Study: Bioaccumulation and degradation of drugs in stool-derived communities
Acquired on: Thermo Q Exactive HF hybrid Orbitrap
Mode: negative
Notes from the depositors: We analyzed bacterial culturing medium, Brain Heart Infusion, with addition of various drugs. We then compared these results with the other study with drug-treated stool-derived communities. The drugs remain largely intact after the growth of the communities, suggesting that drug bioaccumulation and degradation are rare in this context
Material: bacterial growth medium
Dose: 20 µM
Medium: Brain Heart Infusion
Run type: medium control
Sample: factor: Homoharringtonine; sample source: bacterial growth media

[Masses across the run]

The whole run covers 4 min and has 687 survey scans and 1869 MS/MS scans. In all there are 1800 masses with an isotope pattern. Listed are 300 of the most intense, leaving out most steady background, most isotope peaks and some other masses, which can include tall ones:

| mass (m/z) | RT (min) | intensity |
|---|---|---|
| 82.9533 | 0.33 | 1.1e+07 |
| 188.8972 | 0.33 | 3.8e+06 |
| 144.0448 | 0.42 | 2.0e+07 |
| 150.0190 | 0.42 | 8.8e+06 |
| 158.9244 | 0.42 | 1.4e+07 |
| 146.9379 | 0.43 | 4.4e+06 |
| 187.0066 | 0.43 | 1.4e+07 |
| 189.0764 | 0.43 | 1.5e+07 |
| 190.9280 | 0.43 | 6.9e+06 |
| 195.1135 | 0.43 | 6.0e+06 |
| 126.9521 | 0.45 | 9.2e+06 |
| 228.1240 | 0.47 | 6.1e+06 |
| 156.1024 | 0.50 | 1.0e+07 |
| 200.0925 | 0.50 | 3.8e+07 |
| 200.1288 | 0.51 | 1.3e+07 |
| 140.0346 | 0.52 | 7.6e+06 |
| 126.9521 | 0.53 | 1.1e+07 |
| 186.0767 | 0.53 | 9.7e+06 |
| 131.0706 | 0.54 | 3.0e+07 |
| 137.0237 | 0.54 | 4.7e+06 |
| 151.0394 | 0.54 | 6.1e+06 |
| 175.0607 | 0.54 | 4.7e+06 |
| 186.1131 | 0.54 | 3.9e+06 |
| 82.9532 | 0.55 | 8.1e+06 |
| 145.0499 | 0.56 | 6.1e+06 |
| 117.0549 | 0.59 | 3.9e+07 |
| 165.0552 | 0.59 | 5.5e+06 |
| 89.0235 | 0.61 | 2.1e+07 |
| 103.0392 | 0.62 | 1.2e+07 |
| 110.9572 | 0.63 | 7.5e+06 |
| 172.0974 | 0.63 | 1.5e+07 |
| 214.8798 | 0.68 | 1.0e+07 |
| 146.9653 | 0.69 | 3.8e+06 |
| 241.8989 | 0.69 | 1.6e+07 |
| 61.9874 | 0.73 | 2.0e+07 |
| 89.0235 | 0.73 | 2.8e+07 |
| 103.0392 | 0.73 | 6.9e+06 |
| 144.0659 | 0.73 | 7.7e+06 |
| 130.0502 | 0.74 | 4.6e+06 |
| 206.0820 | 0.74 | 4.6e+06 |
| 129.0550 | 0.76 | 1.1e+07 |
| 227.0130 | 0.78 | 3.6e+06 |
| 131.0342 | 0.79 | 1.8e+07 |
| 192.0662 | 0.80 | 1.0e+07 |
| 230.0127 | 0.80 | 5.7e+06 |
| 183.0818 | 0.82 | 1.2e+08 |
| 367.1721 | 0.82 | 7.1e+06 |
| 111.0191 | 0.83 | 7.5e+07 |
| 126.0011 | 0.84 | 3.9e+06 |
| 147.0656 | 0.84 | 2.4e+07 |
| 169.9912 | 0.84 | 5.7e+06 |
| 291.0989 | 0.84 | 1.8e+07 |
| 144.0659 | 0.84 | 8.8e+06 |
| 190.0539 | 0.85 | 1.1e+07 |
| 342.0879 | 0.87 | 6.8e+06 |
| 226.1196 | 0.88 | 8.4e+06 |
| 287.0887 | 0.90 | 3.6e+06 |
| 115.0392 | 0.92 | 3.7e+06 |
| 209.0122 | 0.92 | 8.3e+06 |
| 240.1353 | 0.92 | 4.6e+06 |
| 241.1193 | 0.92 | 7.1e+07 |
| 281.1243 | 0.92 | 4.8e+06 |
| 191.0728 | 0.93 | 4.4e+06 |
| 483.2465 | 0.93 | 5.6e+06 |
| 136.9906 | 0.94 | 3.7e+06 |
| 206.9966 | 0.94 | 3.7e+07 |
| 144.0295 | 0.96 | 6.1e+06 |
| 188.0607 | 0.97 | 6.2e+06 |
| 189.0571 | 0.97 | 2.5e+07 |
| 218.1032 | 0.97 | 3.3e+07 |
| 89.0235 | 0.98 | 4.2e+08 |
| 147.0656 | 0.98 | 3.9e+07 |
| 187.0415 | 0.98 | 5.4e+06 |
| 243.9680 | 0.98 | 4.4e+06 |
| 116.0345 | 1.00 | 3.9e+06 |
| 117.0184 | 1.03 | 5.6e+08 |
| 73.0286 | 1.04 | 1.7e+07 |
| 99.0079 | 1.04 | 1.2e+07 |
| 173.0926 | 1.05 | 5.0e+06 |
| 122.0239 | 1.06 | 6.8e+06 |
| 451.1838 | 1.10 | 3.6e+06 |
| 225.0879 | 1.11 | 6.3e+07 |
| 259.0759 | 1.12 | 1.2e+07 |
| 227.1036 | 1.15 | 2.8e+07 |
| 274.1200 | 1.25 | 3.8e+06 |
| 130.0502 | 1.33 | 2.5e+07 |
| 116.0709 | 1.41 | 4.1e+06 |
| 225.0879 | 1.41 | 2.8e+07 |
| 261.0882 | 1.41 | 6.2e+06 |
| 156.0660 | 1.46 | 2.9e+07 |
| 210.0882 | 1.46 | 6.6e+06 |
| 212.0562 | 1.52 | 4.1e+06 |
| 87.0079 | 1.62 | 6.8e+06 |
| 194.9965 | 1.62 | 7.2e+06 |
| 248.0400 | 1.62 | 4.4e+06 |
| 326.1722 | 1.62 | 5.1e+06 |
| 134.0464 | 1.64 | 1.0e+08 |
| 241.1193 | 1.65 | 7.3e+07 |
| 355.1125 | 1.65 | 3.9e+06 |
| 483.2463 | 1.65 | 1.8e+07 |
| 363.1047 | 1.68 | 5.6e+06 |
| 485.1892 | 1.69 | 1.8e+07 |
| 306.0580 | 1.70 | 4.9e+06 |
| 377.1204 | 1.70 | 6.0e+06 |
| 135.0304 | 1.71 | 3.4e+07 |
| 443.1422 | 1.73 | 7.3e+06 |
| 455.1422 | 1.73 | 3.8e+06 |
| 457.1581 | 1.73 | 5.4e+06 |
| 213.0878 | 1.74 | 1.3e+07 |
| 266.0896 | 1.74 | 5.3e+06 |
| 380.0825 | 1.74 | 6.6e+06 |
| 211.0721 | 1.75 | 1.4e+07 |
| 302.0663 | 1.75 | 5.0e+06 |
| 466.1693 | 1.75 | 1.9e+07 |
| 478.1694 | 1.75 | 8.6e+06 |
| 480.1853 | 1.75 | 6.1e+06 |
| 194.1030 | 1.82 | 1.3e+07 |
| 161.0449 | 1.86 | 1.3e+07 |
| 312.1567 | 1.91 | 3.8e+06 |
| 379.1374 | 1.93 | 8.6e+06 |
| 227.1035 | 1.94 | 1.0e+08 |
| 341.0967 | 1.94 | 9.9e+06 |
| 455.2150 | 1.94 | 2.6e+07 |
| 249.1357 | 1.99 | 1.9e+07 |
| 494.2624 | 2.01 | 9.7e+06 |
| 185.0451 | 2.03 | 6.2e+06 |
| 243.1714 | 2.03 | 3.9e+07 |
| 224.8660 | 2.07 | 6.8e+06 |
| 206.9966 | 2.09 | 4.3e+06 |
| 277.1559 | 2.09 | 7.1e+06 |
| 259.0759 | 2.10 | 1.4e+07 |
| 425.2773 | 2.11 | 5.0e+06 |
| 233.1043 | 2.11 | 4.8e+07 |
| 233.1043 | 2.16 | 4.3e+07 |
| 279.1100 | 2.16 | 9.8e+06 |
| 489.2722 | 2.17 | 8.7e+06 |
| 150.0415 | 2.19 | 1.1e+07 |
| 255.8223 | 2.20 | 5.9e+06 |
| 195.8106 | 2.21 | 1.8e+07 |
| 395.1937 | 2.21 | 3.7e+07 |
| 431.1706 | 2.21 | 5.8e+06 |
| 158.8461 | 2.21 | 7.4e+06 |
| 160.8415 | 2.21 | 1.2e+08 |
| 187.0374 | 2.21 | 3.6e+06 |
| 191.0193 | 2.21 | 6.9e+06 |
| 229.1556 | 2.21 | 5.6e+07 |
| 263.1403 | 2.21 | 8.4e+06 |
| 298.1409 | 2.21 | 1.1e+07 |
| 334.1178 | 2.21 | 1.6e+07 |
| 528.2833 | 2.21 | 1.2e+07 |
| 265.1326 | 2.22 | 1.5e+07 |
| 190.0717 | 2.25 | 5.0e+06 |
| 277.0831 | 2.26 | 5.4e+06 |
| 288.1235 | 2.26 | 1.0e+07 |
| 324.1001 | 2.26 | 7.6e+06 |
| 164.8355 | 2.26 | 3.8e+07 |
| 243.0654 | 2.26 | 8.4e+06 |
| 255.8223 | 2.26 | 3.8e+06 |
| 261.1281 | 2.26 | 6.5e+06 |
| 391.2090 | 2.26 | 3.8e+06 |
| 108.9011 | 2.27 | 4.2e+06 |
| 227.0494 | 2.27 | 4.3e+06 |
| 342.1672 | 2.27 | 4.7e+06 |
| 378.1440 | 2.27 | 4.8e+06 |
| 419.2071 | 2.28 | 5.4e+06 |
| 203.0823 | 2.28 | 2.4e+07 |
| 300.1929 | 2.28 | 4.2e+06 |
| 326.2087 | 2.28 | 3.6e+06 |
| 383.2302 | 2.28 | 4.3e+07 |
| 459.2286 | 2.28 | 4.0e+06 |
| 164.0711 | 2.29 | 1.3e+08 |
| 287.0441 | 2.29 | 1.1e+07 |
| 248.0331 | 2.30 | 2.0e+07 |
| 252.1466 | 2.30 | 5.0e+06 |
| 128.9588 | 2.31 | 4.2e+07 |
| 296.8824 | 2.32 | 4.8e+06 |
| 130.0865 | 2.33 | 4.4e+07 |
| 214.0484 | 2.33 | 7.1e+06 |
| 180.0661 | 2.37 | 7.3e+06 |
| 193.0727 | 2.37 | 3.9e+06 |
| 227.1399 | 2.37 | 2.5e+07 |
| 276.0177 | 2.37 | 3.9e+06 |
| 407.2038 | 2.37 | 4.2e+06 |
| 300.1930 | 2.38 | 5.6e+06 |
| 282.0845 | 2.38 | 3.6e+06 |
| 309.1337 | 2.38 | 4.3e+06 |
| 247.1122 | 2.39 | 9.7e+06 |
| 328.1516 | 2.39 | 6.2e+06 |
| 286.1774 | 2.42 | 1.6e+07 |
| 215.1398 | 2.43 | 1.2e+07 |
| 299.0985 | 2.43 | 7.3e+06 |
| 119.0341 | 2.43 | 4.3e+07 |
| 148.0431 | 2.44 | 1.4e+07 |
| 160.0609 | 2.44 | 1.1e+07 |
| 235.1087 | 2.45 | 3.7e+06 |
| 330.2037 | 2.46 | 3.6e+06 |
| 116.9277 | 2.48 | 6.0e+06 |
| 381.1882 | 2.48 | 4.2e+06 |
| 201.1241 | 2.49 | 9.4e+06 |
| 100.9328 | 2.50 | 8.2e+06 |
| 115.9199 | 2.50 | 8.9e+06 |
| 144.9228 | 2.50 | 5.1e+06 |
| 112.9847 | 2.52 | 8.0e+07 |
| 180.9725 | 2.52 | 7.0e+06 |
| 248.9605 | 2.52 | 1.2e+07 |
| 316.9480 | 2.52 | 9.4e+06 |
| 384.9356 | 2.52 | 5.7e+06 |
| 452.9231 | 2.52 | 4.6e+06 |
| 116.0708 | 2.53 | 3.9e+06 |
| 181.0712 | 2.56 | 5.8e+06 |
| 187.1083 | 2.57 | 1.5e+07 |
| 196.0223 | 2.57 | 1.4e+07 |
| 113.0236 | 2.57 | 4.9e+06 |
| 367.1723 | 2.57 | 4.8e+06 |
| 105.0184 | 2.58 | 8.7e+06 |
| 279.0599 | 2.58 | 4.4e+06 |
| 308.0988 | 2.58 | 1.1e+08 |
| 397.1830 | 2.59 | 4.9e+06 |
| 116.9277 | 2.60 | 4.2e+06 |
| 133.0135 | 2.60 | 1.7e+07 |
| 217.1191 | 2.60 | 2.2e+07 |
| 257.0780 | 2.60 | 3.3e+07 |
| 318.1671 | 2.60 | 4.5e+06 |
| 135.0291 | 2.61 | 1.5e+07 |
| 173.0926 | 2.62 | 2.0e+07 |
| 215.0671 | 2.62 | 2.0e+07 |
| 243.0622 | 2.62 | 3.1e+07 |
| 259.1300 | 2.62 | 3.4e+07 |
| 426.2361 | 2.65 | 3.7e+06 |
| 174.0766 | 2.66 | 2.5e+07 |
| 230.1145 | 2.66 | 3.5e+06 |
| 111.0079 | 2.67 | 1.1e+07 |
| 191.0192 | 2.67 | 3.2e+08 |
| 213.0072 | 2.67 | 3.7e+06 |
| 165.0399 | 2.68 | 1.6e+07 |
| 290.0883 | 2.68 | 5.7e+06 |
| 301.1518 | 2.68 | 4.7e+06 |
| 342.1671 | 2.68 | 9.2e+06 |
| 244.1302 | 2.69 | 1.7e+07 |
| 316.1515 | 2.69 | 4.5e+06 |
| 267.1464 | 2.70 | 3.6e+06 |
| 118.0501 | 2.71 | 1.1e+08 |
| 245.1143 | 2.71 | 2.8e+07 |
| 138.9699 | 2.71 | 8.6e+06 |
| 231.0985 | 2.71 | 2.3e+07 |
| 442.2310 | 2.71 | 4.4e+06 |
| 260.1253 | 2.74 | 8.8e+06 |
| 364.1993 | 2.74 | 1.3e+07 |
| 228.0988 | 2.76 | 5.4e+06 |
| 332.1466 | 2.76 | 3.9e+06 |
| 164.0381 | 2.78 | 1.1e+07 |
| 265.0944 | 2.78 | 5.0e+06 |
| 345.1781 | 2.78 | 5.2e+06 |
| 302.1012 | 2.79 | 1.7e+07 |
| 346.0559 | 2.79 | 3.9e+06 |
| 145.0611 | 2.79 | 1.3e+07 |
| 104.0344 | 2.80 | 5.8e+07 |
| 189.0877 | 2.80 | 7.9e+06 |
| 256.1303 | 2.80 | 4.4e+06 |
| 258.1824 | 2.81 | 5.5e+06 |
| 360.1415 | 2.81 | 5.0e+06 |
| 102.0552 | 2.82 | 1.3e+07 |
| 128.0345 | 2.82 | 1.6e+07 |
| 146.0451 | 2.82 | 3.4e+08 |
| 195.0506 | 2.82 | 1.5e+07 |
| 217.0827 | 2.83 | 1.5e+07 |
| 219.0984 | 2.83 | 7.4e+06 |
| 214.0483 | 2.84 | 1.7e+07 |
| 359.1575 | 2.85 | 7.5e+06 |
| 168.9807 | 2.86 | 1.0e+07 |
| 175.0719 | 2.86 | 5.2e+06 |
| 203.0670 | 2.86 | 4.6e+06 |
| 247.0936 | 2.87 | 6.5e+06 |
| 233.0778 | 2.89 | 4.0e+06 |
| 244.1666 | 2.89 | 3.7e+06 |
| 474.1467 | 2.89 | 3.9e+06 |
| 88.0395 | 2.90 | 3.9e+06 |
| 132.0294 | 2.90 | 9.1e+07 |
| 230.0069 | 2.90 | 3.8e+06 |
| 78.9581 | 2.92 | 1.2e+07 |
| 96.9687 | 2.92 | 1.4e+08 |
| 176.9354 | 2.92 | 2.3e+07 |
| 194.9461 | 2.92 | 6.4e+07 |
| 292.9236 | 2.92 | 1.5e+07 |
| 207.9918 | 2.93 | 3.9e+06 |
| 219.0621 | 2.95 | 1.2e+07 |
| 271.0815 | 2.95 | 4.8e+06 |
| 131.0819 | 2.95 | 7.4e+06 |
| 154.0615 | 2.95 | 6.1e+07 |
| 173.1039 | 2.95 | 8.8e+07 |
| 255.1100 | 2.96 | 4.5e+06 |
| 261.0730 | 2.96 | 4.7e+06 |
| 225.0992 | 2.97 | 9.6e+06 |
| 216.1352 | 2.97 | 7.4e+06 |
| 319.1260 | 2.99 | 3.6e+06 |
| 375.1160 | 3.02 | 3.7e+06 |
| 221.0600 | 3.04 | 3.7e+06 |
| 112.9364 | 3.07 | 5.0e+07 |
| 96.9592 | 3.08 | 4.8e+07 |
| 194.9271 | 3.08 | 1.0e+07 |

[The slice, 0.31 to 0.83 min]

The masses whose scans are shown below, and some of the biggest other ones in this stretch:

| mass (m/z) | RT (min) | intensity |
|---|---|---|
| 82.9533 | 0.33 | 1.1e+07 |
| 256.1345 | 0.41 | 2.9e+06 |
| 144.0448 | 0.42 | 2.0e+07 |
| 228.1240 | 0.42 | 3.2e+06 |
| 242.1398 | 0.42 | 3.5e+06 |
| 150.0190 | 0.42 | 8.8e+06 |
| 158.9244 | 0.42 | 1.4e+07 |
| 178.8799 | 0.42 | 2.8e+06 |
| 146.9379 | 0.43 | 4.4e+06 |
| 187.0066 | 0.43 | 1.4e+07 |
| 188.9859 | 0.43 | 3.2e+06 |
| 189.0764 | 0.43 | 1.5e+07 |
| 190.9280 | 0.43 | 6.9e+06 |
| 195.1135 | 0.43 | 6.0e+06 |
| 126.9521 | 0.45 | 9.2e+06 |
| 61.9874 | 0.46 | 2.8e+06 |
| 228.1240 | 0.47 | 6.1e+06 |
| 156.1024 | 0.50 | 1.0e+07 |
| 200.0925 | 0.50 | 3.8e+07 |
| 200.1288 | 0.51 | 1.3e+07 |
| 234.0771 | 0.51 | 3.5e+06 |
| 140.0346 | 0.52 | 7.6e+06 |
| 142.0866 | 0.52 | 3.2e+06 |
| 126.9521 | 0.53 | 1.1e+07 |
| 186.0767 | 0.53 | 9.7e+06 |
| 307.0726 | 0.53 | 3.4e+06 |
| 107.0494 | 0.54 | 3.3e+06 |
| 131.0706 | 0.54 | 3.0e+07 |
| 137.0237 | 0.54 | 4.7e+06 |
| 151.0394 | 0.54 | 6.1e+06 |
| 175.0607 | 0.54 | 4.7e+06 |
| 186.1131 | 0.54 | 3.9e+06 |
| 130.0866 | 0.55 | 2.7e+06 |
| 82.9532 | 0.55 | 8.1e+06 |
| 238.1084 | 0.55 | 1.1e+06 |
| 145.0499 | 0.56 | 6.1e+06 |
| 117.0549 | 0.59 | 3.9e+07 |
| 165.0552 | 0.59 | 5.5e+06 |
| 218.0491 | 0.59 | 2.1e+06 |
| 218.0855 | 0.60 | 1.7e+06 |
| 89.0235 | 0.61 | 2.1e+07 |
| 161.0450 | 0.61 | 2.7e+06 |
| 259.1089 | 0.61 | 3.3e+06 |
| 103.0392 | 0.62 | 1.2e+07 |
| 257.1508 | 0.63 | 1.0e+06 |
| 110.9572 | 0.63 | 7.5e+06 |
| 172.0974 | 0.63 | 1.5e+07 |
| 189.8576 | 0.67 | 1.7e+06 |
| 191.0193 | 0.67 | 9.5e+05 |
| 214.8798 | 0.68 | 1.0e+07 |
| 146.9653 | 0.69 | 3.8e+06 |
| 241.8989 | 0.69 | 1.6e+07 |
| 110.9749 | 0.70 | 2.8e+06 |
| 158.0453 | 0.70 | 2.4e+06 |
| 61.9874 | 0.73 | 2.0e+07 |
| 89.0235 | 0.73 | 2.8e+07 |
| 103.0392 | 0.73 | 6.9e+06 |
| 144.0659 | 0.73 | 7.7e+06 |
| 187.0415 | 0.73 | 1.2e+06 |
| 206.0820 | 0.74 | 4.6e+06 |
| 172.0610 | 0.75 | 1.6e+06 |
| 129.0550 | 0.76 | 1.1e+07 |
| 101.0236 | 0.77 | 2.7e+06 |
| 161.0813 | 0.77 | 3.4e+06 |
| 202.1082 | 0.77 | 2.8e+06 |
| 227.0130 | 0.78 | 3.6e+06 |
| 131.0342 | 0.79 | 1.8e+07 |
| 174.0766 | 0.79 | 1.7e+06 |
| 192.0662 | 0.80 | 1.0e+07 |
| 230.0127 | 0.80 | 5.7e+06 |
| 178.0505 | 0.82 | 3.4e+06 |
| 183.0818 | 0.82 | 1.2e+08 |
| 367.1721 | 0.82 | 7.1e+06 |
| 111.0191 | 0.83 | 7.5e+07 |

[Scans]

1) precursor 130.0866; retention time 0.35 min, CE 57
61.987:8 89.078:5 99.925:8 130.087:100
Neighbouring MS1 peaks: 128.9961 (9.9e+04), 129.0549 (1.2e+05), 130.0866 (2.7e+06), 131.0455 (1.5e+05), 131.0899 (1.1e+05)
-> Ion formula probably C6H12NO2-.

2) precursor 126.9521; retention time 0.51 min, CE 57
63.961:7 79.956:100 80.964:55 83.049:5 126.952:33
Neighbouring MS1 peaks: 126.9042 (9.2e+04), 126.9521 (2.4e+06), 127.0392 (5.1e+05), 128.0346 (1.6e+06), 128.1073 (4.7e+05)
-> Ion CH3O3S2-, likely [M-H]- of CH4O3S2; structure open.
Peak formulas, by exact mass:
  126.952 CH3O3S2- precursor
  80.964 HO3S- loss of CH2S
Possible structures for CH4O3S2 [M-H]- (probability):
  sulfanylmethanesulfonic acid, O=S(=O)(O)CS (0.38)
  sulfosulfanylmethane, CSS(=O)(=O)O (0.37)
  something else (0.25)

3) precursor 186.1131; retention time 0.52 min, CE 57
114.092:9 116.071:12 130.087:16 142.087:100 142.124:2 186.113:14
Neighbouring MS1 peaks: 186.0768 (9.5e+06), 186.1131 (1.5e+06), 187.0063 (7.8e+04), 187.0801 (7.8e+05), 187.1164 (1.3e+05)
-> Ion C9H16NO3-, likely [M-H]- of C9H17NO3; structure open. Class: Carboxylic acids and derivatives.
Peak formulas, by exact mass:
  186.113 C9H16NO3- precursor
  142.087 C7H12NO2- loss of C2H4O
  130.087 C6H12NO2- loss of C3H4O
  116.071 C5H10NO2- loss of C4H6O
  114.092 C6H12NO- loss of C3H4O2

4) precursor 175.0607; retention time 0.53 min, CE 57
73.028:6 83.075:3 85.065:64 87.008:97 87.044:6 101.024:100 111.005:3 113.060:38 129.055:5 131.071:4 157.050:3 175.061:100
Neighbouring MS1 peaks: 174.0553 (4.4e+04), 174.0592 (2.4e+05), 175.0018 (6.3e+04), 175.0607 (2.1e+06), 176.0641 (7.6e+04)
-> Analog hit: 3-Hydroxyglutaric acid | O=C(O)CC(O)CC(=O)O | [M-H]- | delta +28.0313 | +C2H4. Formula C7H12O5, [M-H]-. Treat the relationship as a lead only.
Peak formulas, by exact mass:
  175.061 C7H11O5- precursor
  157.050 C7H9O4- loss of H2O
  131.071 C6H11O3- loss of CO2
  129.055 C6H9O3- loss of CH2O2
  113.060 C6H9O2- loss of CH2O3
  101.024 C4H5O3- loss of C3H6O2
  87.044 C4H7O2- loss of C3H4O3
  87.008 C3H3O3- loss of C4H8O2
  85.065 C5H9O- loss of C2H2O4
  73.028 C3H5O2- loss of C4H6O3

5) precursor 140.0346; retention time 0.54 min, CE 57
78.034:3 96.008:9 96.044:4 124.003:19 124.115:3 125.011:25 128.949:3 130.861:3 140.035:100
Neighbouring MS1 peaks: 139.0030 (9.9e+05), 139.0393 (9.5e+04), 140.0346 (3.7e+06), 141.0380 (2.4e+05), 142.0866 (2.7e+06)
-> Ion C6H6NO3-, likely [M-H]- of C6H7NO3; structure open.
Peak formulas, by exact mass:
  140.035 C6H6NO3- precursor
  96.044 C5H6NO- loss of CO2
  96.008 C4H2NO2- loss of C2H4O
  78.034 C5H4N- loss of CH2O3

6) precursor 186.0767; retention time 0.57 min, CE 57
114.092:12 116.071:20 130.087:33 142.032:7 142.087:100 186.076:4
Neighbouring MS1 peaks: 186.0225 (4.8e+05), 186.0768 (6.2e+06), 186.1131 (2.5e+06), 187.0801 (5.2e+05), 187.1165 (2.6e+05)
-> Ion C8H12NO4-, likely [M-H]- of C8H13NO4; structure open. Class: Carboxylic acids and derivatives.
Peak formulas, by exact mass:
  186.076 C8H12NO4- precursor
  142.087 C7H12NO2- loss of CO2
  130.087 C6H12NO2- loss of C2O2
  116.071 C5H10NO2- loss of C3H2O2
  114.092 C6H12NO- loss of C2O3
Possible structures for C8H13NO4 [M-H]- (probability):
  3-methyl-2-(2-oxopropanoylamino)butanoic acid, CC(=O)C(=O)NC(C(=O)O)C(C)C (0.13)
  CCC(C)C(NC(=O)C=O)C(=O)O (in silico) (0.06)
  CC(C)CC(NC(=O)C=O)C(=O)O (in silico) (0.04)
  CC(C)C(=O)C(=O)NC(C)C(=O)O (in silico) (0.03)
  something else (0.74)

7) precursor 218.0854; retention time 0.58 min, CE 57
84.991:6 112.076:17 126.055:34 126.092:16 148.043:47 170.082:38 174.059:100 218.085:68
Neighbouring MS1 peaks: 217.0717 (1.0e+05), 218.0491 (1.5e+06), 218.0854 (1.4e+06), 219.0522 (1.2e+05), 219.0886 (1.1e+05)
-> Ion C9H16NO3S-, likely [M-H]- of C9H17NO3S; structure open. Class: Carboxylic acids and derivatives.
Peak formulas, by exact mass:
  218.085 C9H16NO3S- precursor
  174.059 C7H12NO2S- loss of C2H4O
  170.082 C8H12NO3- loss of CH4S
  148.043 C5H10NO2S- loss of C4H6O
  126.092 C7H12NO- loss of C2H4O2S
  126.055 C6H8NO2- loss of C3H8OS
  112.076 C6H10NO- loss of C3H6O2S
  84.991 C3HO3- loss of C6H15NS
Possible structures for C9H17NO3S [M-H]- (probability):
  Met-C4:0, CCCC(=O)NC(CCSC)C(=O)O (0.44)
  2-(2-methylpropanoylamino)-4-methylsulfanylbutanoic acid, CSCCC(NC(=O)C(C)C)C(=O)O (in silico) (0.05)
  CSCCC(NC(C)CC=O)C(=O)O (in silico) (0.04)
  something else (0.47)

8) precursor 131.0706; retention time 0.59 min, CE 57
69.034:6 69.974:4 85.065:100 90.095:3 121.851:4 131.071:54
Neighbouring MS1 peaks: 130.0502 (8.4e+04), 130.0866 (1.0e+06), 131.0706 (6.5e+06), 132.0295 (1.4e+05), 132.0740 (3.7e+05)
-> Ion formula C6H11O3-; adduct and structure open.
Peak formulas, by exact mass:
  131.071 C6H11O3- precursor
  85.065 C5H9O- loss of CH2O2
  69.034 C4H5O- loss of C2H6O2

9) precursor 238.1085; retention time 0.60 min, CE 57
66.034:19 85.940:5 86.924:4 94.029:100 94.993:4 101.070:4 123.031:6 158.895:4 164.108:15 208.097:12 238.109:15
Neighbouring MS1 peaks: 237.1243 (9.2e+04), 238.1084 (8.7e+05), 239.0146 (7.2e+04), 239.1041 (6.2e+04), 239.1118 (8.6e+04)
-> Ion C12H16NO4-, likely [M-H]- of C12H17NO4; structure open.
Peak formulas, by exact mass:
  238.109 C12H16NO4- precursor
  208.097 C11H14NO3- loss of CH2O
  164.108 C10H14NO- loss of C2H2O3
  94.029 C5H4NO- loss of C7H12O3
  66.034 C4H4N- loss of C8H12O4
Possible structures for C12H17NO4 [M-H]- (probability):
  1-(5-carboxypentyl)pyrraline, O=Cc1ccc(CO)n1CCCCCC(=O)O (0.17)
  2-[2-formyl-5-(hydroxymethyl)pyrrol-1-yl]hexanoic acid, CCCCC(C(=O)O)n1c(C=O)ccc1CO (0.07)
  CC(C)CC(C(=O)O)n1c(C=O)ccc1CO (in silico) (0.05)
  CCC(C)C(C(=O)O)n1c(C=O)ccc1CO (in silico) (0.03)
  something else (0.68)

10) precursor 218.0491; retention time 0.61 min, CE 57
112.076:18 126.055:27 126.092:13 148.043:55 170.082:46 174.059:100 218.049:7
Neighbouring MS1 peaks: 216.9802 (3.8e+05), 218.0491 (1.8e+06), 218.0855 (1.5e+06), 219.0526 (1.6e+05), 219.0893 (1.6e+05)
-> Ion C8H12NO4S-, likely [M-H]- of C8H13NO4S; structure open. Class: Carboxylic acids and derivatives.
Peak formulas, by exact mass:
  218.049 C8H12NO4S- precursor
  174.059 C7H12NO2S- loss of CO2
  170.082 C8H12NO3- loss of OS
  148.043 C5H10NO2S- loss of C3H2O2
  126.092 C7H12NO- loss of CO3S
  126.055 C6H8NO2- loss of C2H4O2S
  112.076 C6H10NO- loss of C2H2O3S
Possible structures for C8H13NO4S [M-H]- (probability):
  CSCCC(NC(=O)C(C)=O)C(=O)O (in silico) (0.21)
  something else (0.79)

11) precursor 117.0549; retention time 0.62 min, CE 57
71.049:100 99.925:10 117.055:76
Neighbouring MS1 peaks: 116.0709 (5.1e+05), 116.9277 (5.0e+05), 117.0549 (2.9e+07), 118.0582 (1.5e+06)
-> Ion formula C5H9O3-; adduct and structure open. Class: Fatty Acyls.
Peak formulas, by exact mass:
  117.055 C5H9O3- precursor
  71.049 C4H7O- loss of CH2O2

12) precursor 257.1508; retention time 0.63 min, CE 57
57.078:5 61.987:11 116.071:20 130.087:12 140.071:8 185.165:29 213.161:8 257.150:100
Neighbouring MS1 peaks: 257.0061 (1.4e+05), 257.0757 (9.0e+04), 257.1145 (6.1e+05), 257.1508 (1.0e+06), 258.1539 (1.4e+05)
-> Ion formula C12H21N2O4-; adduct and structure open. Class: Carboxylic acids and derivatives.
Peak formulas, by exact mass:
  257.150 C12H21N2O4- precursor
  213.161 C11H21N2O2- loss of CO2
  185.165 C10H21N2O- loss of C2O3
  140.071 C7H10NO2- loss of C5H11NO2
  130.087 C6H12NO2- loss of C6H9NO2
  116.071 C5H10NO2- loss of C7H11NO2

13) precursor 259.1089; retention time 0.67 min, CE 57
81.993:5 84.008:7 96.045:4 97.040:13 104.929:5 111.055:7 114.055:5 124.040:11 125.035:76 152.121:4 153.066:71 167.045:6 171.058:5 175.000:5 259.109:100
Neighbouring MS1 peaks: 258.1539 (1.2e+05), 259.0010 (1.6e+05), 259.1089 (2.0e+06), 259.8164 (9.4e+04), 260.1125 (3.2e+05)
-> C14H16N2O3, [M-H]-: cyclo(tyrosyl-prolyl) or an isomer (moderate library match). O=C1C(Cc2ccc(O)cc2)N=C(O)C2CCCN12.
Peak formulas, by exact mass:
  259.109 C14H15N2O3- precursor
  153.066 C7H9N2O2- loss of C7H6O
  125.035 C5H5N2O2- loss of C9H10O
  124.040 C6H6NO2- loss of C8H9NO
  97.040 C4H5N2O- loss of C10H10O2
  84.008 C3H2NO2- loss of C11H13NO

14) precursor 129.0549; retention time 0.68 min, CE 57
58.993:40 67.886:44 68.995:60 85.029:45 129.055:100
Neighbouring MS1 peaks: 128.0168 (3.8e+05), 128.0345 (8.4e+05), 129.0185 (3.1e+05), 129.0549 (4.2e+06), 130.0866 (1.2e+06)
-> Ion C6H9O3-, likely [M-H]- of C6H10O3; structure open.

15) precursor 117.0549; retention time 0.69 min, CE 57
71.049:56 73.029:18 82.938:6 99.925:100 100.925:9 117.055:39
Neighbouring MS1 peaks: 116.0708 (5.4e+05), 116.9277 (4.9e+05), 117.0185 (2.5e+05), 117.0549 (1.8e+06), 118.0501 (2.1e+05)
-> Ion formula C5H9O3-; adduct and structure open.

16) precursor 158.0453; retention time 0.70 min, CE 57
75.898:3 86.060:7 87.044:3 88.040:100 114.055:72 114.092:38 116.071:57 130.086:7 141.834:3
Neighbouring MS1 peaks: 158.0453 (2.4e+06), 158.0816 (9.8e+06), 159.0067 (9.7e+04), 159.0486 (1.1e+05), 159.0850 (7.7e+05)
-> Ion C6H8NO4-, likely [M-H]- of C6H9NO4; structure open.
Peak formulas, by exact mass:
  114.055 C5H8NO2- loss of CO2
  88.040 C3H6NO2- loss of C3H2O2
  86.060 C4H8NO- loss of C2O3
Possible structures for C6H9NO4 [M-H]- (probability):
  2-(2-oxopropanoylamino)propanoic acid, CC(=O)C(=O)NC(C)C(=O)O (0.33)
  something else (0.67)

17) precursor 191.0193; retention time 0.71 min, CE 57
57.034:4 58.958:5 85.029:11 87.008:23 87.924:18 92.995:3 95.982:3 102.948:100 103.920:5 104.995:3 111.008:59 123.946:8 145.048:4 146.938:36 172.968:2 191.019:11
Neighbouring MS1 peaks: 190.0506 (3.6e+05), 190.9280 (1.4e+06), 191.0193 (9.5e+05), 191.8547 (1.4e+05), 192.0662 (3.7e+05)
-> Ion formula C6H7O7-; adduct and structure open. Some main peaks are unassigned, so the spectrum may be mixed. The spectrum may be mixed.

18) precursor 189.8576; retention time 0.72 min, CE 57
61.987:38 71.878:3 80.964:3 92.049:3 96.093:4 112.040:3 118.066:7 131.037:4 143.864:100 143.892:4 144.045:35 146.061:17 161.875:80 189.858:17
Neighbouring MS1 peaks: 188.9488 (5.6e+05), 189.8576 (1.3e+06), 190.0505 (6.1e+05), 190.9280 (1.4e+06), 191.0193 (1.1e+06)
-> Reads as inorganic or metal-containing ion.

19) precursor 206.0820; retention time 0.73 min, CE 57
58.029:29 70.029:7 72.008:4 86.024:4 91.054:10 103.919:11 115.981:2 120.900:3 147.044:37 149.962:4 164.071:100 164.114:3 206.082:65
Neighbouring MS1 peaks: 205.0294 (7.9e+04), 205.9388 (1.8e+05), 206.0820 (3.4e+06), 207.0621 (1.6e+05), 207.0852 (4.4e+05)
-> N-acetylphenylalanine, C11H13NO3, [M-H]-, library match (level 2). SMILES CC(=O)NC(Cc1ccccc1)C(=O)O. Class: Organic acids and derivatives / Carboxylic acids and derivatives.
Peak formulas, by exact mass:
  206.082 C11H12NO3- precursor
  164.071 C9H10NO2- loss of C2H2O
  147.044 C9H7O2- (piece *C(Cc1ccccc1)C(=O)O)
  91.054 C7H7- (piece *Cc1ccccc1)
  72.008 C2H2NO2- loss of C9H10O
  70.029 C3H4NO- loss of C8H8O2
  58.029 C2H4NO- loss of C9H8O2

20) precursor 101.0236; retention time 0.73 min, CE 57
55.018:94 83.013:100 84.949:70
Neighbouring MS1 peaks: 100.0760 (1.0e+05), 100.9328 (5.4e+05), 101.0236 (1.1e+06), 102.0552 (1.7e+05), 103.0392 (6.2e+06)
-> Ion formula probably C4H5O3-.
Peak formulas, by exact mass:
  83.013 C4H3O2- loss of H2O
  55.018 C3H3O- loss of CH2O2

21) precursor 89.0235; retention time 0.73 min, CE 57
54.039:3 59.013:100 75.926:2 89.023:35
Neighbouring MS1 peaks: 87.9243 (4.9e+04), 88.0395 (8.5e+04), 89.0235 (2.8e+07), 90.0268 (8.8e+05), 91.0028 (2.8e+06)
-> Ion formula probably C3H5O3-.
Peak formulas, by exact mass:
  89.023 C3H5O3- precursor
  59.013 C2H3O2- loss of CH2O
Possible structures for C3H6O3 [M-H]- (probability):
  3-hydroxypropionic acid, O=C(O)CCO (0.18)
  Methoxyacetic acid, COCC(=O)O (0.04)
  something else (0.78)

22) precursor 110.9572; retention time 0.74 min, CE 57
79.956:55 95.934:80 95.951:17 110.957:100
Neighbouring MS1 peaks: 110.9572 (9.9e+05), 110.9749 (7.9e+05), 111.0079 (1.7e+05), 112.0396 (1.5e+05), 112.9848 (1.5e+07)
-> [M-H]- of CH4O2S2; best candidate, uncertain: (sulfanylsulfonyl)methane, CS(=O)(=O)S. Class: Sulfonyls. The spectrum may be mixed.
Possible structures for CH4O2S2 [M-H]- (probability):
  (sulfanylsulfonyl)methane, CS(=O)(=O)S (0.52)
  sulfinosulfanylmethane, CSS(=O)O (0.14)
  something else (0.34)

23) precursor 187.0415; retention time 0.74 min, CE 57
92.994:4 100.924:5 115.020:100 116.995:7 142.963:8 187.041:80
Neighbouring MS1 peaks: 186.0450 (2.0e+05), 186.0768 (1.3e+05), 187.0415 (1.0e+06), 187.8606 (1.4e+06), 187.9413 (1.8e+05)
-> Ranked ion formulas (unconfirmed): C8H11O3S-, score 0.30.

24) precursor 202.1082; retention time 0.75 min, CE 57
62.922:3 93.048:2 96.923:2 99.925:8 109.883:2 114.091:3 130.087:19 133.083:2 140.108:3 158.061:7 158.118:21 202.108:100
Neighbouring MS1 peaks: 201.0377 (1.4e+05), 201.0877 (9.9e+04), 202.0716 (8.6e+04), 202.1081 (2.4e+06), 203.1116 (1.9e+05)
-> Ion C9H16NO4-, likely [M-H]- of C9H17NO4; structure open.
Peak formulas, by exact mass:
  202.108 C9H16NO4- precursor
  158.118 C8H16NO2- loss of CO2
  140.108 C8H14NO- loss of CH2O3
  130.087 C6H12NO2- loss of C3H4O2
  114.091 C6H12NO- loss of C3H4O3

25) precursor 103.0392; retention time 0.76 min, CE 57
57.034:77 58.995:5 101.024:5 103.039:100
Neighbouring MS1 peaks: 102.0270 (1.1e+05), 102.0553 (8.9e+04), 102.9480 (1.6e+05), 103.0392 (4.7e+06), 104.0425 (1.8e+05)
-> Ion formula C4H7O3-; adduct and structure open.
Peak formulas, by exact mass:
  103.039 C4H7O3- precursor
  57.034 C3H5O- loss of CH2O2

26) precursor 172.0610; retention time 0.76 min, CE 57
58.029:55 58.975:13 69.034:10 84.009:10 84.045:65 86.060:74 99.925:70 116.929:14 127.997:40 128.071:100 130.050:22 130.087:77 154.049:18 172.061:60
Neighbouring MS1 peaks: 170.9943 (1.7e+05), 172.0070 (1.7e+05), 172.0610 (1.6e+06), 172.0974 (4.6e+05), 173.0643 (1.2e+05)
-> Ion C7H10NO4-, likely [M-H]- of C7H11NO4; structure open.
Peak formulas, by exact mass:
  172.061 C7H10NO4- precursor
  154.049 C7H8NO3- loss of H2O
  130.050 C5H8NO3- loss of C2H2O
  128.071 C6H10NO2- loss of CO2
  127.997 C4H2NO4- loss of C3H8
  86.060 C4H8NO- loss of C3H2O3
  84.045 C4H6NO- loss of C3H4O3
  84.009 C3H2NO2- loss of C4H8O2
  69.034 C4H5O- loss of C3H5NO3
  58.029 C2H4NO- loss of C5H6O3
Possible structures for C7H11NO4 [M-H]- (probability):
  2-acetamido-5-oxopentanoic acid, CC(=O)NC(CCC=O)C(=O)O (0.19)
  CC(=O)C(=O)NCCCC(=O)O (in silico) (0.05)
  something else (0.76)

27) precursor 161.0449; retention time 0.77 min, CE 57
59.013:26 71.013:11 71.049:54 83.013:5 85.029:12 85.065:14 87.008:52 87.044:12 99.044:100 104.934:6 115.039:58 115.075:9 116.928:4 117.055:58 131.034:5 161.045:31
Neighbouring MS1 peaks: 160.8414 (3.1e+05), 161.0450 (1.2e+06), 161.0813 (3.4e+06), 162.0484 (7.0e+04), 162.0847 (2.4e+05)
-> Ion formula C6H9O5-; adduct and structure open.
Peak formulas, by exact mass:
  161.045 C6H9O5- precursor
  131.034 C5H7O4- loss of CH2O
  117.055 C5H9O3- loss of CO2
  115.039 C5H7O3- loss of CH2O2
  99.044 C5H7O2- loss of CH2O3
  87.044 C4H7O2- loss of C2H2O3
  87.008 C3H3O3- loss of C3H6O2
  85.029 C4H5O2- loss of C2H4O3
  83.013 C4H3O2- loss of C2H6O3
  71.049 C4H7O- loss of C2H2O4
  71.013 C3H3O2- loss of C3H6O3
  59.013 C2H3O2- loss of C4H6O3

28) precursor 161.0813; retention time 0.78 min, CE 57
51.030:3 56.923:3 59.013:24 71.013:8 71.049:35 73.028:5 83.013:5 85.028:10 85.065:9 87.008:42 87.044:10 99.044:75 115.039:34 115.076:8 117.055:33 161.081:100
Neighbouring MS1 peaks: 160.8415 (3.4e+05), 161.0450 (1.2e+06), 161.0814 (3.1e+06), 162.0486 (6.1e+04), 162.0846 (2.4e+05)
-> Ion formula C7H13O4-; adduct and structure open.
Peak formulas, by exact mass:
  161.081 C7H13O4- precursor
  117.055 C5H9O3- loss of C2H4O
  115.076 C6H11O2- loss of CH2O2
  115.039 C5H7O3- loss of C2H6O
  99.044 C5H7O2- loss of C2H6O2
  87.044 C4H7O2- loss of C3H6O2
  87.008 C3H3O3- loss of C4H10O
  85.065 C5H9O- loss of C2H4O3
  85.028 C4H5O2- loss of C3H8O2
  83.013 C4H3O2-
  73.028 C3H5O2- loss of C4H8O2
  71.049 C4H7O- loss of C3H6O3
  71.013 C3H3O2- loss of C4H10O2
  59.013 C2H3O2- loss of C5H10O2

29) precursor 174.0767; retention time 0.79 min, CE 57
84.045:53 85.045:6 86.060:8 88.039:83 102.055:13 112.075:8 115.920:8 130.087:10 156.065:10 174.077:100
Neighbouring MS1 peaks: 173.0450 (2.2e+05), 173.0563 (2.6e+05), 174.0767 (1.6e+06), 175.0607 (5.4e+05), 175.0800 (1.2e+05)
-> Ion formula C7H12NO4-; adduct and structure open. Class: Carboxylic acids and derivatives.
Peak formulas, by exact mass:
  174.077 C7H12NO4- precursor
  156.065 C7H10NO3- loss of H2O
  130.087 C6H12NO2- loss of CO2
  112.075 C6H10NO- loss of CH2O3
  102.055 C4H8NO2- loss of C3H4O2
  88.039 C3H6NO2- loss of C4H6O2
  86.060 C4H8NO- loss of C3H4O3
  84.045 C4H6NO- loss of C3H6O3

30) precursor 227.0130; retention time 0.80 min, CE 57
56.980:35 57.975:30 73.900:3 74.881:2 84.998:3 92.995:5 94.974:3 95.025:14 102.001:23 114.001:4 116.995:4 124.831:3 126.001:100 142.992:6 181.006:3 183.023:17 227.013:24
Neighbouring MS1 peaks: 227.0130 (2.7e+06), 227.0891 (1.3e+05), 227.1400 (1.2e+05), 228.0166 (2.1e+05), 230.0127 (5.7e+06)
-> Ion C8H7N2O4S-, likely [M-H]- of C8H8N2O4S; structure open.
Peak formulas, by exact mass:
  227.013 C8H7N2O4S- precursor
  183.023 C7H7N2O2S- loss of CO2
  142.992 C4H3N2O2S- loss of C4H4O2
  126.001 C5H4NOS- loss of C3H3NO3
  114.001 C4H4NOS- loss of C4H3NO3
  102.001 C3H4NOS- loss of C5H3NO3
  95.025 C4H3N2O- loss of C4H4O3S
  57.975 CNS- loss of C7H7NO4
  56.980 C2HS- loss of C6H6N2O4

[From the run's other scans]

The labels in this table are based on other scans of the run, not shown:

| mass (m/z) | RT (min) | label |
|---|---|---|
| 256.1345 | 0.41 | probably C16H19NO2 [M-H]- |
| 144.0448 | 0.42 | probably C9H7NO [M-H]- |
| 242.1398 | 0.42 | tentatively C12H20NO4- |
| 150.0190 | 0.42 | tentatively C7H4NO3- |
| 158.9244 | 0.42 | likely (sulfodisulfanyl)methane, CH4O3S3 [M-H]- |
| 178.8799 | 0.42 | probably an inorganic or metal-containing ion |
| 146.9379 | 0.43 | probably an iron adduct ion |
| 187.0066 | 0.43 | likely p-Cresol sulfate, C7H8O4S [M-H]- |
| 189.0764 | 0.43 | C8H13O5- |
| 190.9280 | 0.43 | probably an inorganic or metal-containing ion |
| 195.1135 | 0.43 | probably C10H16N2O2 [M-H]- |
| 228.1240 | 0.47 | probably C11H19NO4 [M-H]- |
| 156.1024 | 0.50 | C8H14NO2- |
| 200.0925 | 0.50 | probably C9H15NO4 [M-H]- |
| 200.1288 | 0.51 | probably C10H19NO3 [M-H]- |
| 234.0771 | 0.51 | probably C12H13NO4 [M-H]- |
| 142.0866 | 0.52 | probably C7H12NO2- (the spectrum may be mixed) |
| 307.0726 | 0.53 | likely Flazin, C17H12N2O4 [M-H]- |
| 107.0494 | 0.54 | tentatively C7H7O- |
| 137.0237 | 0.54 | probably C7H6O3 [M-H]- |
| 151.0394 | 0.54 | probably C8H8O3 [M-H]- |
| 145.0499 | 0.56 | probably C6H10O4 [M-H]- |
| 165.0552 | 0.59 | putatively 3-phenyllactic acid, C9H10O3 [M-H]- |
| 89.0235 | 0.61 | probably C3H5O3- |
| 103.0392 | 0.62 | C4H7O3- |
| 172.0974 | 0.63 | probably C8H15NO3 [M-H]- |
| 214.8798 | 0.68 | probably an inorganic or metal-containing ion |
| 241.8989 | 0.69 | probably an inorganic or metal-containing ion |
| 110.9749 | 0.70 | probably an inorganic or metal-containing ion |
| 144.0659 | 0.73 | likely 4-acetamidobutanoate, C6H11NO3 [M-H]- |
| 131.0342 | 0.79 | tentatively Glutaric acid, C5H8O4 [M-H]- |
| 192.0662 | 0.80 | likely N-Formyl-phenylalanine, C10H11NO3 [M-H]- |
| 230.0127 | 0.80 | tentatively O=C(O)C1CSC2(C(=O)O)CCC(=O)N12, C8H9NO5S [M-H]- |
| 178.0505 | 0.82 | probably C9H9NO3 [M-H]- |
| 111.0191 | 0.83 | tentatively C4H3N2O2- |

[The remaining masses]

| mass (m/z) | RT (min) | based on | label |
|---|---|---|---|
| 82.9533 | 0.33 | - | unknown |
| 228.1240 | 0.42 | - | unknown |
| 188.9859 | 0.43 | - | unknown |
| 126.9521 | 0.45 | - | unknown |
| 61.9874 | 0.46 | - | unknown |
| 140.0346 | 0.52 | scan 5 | probably C6H7NO3 [M-H]- |
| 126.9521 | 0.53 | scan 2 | probably CH4O3S2 [M-H]- |
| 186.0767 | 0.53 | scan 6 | probably C8H13NO4 [M-H]- |
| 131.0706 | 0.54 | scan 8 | C6H11O3- |
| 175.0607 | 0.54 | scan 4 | probably C7H12O5 [M-H]- |
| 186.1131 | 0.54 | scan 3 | probably C9H17NO3 [M-H]- |
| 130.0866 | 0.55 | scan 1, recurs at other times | tentatively C6H12NO2- (perhaps background, or a peak's tail) |
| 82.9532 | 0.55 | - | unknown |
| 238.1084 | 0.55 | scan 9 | probably C12H17NO4 [M-H]- |
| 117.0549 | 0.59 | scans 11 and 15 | C5H9O3- |
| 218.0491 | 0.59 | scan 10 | probably C8H13NO4S [M-H]- |
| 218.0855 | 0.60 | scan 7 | probably C9H17NO3S [M-H]- |
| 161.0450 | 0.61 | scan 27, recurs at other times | C6H9O5- (perhaps background, or a peak's tail) |
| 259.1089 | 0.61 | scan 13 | tentatively cyclo(tyrosyl-prolyl) or an isomer, C14H16N2O3 [M-H]- |
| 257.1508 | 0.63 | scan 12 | C12H21N2O4- |
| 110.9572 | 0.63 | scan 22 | tentatively (sulfanylsulfonyl)methane, CH4O2S2 [M-H]- (the spectrum may be mixed) |
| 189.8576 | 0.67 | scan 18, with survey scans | probably an isotope peak of 187.8606 |
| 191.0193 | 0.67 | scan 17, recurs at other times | probably C6H7O7- (the spectrum may be mixed) (perhaps background, or a peak's tail) |
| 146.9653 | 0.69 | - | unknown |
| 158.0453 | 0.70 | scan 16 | probably C6H9NO4 [M-H]- |
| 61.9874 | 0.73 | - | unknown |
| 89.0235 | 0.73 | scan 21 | tentatively C3H5O3- |
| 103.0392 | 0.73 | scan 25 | C4H7O3- |
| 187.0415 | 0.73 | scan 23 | unknown |
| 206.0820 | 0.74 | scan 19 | putatively N-acetylphenylalanine, C11H13NO3 [M-H]- |
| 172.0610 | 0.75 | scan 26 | probably C7H11NO4 [M-H]- |
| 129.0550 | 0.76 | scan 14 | probably C6H10O3 [M-H]- |
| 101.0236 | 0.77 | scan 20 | tentatively C4H5O3- |
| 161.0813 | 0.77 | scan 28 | C7H13O4- |
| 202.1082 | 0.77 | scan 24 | probably C9H17NO4 [M-H]- |
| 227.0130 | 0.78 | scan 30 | probably C8H8N2O4S [M-H]- |
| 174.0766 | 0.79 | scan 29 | C7H12NO4- |
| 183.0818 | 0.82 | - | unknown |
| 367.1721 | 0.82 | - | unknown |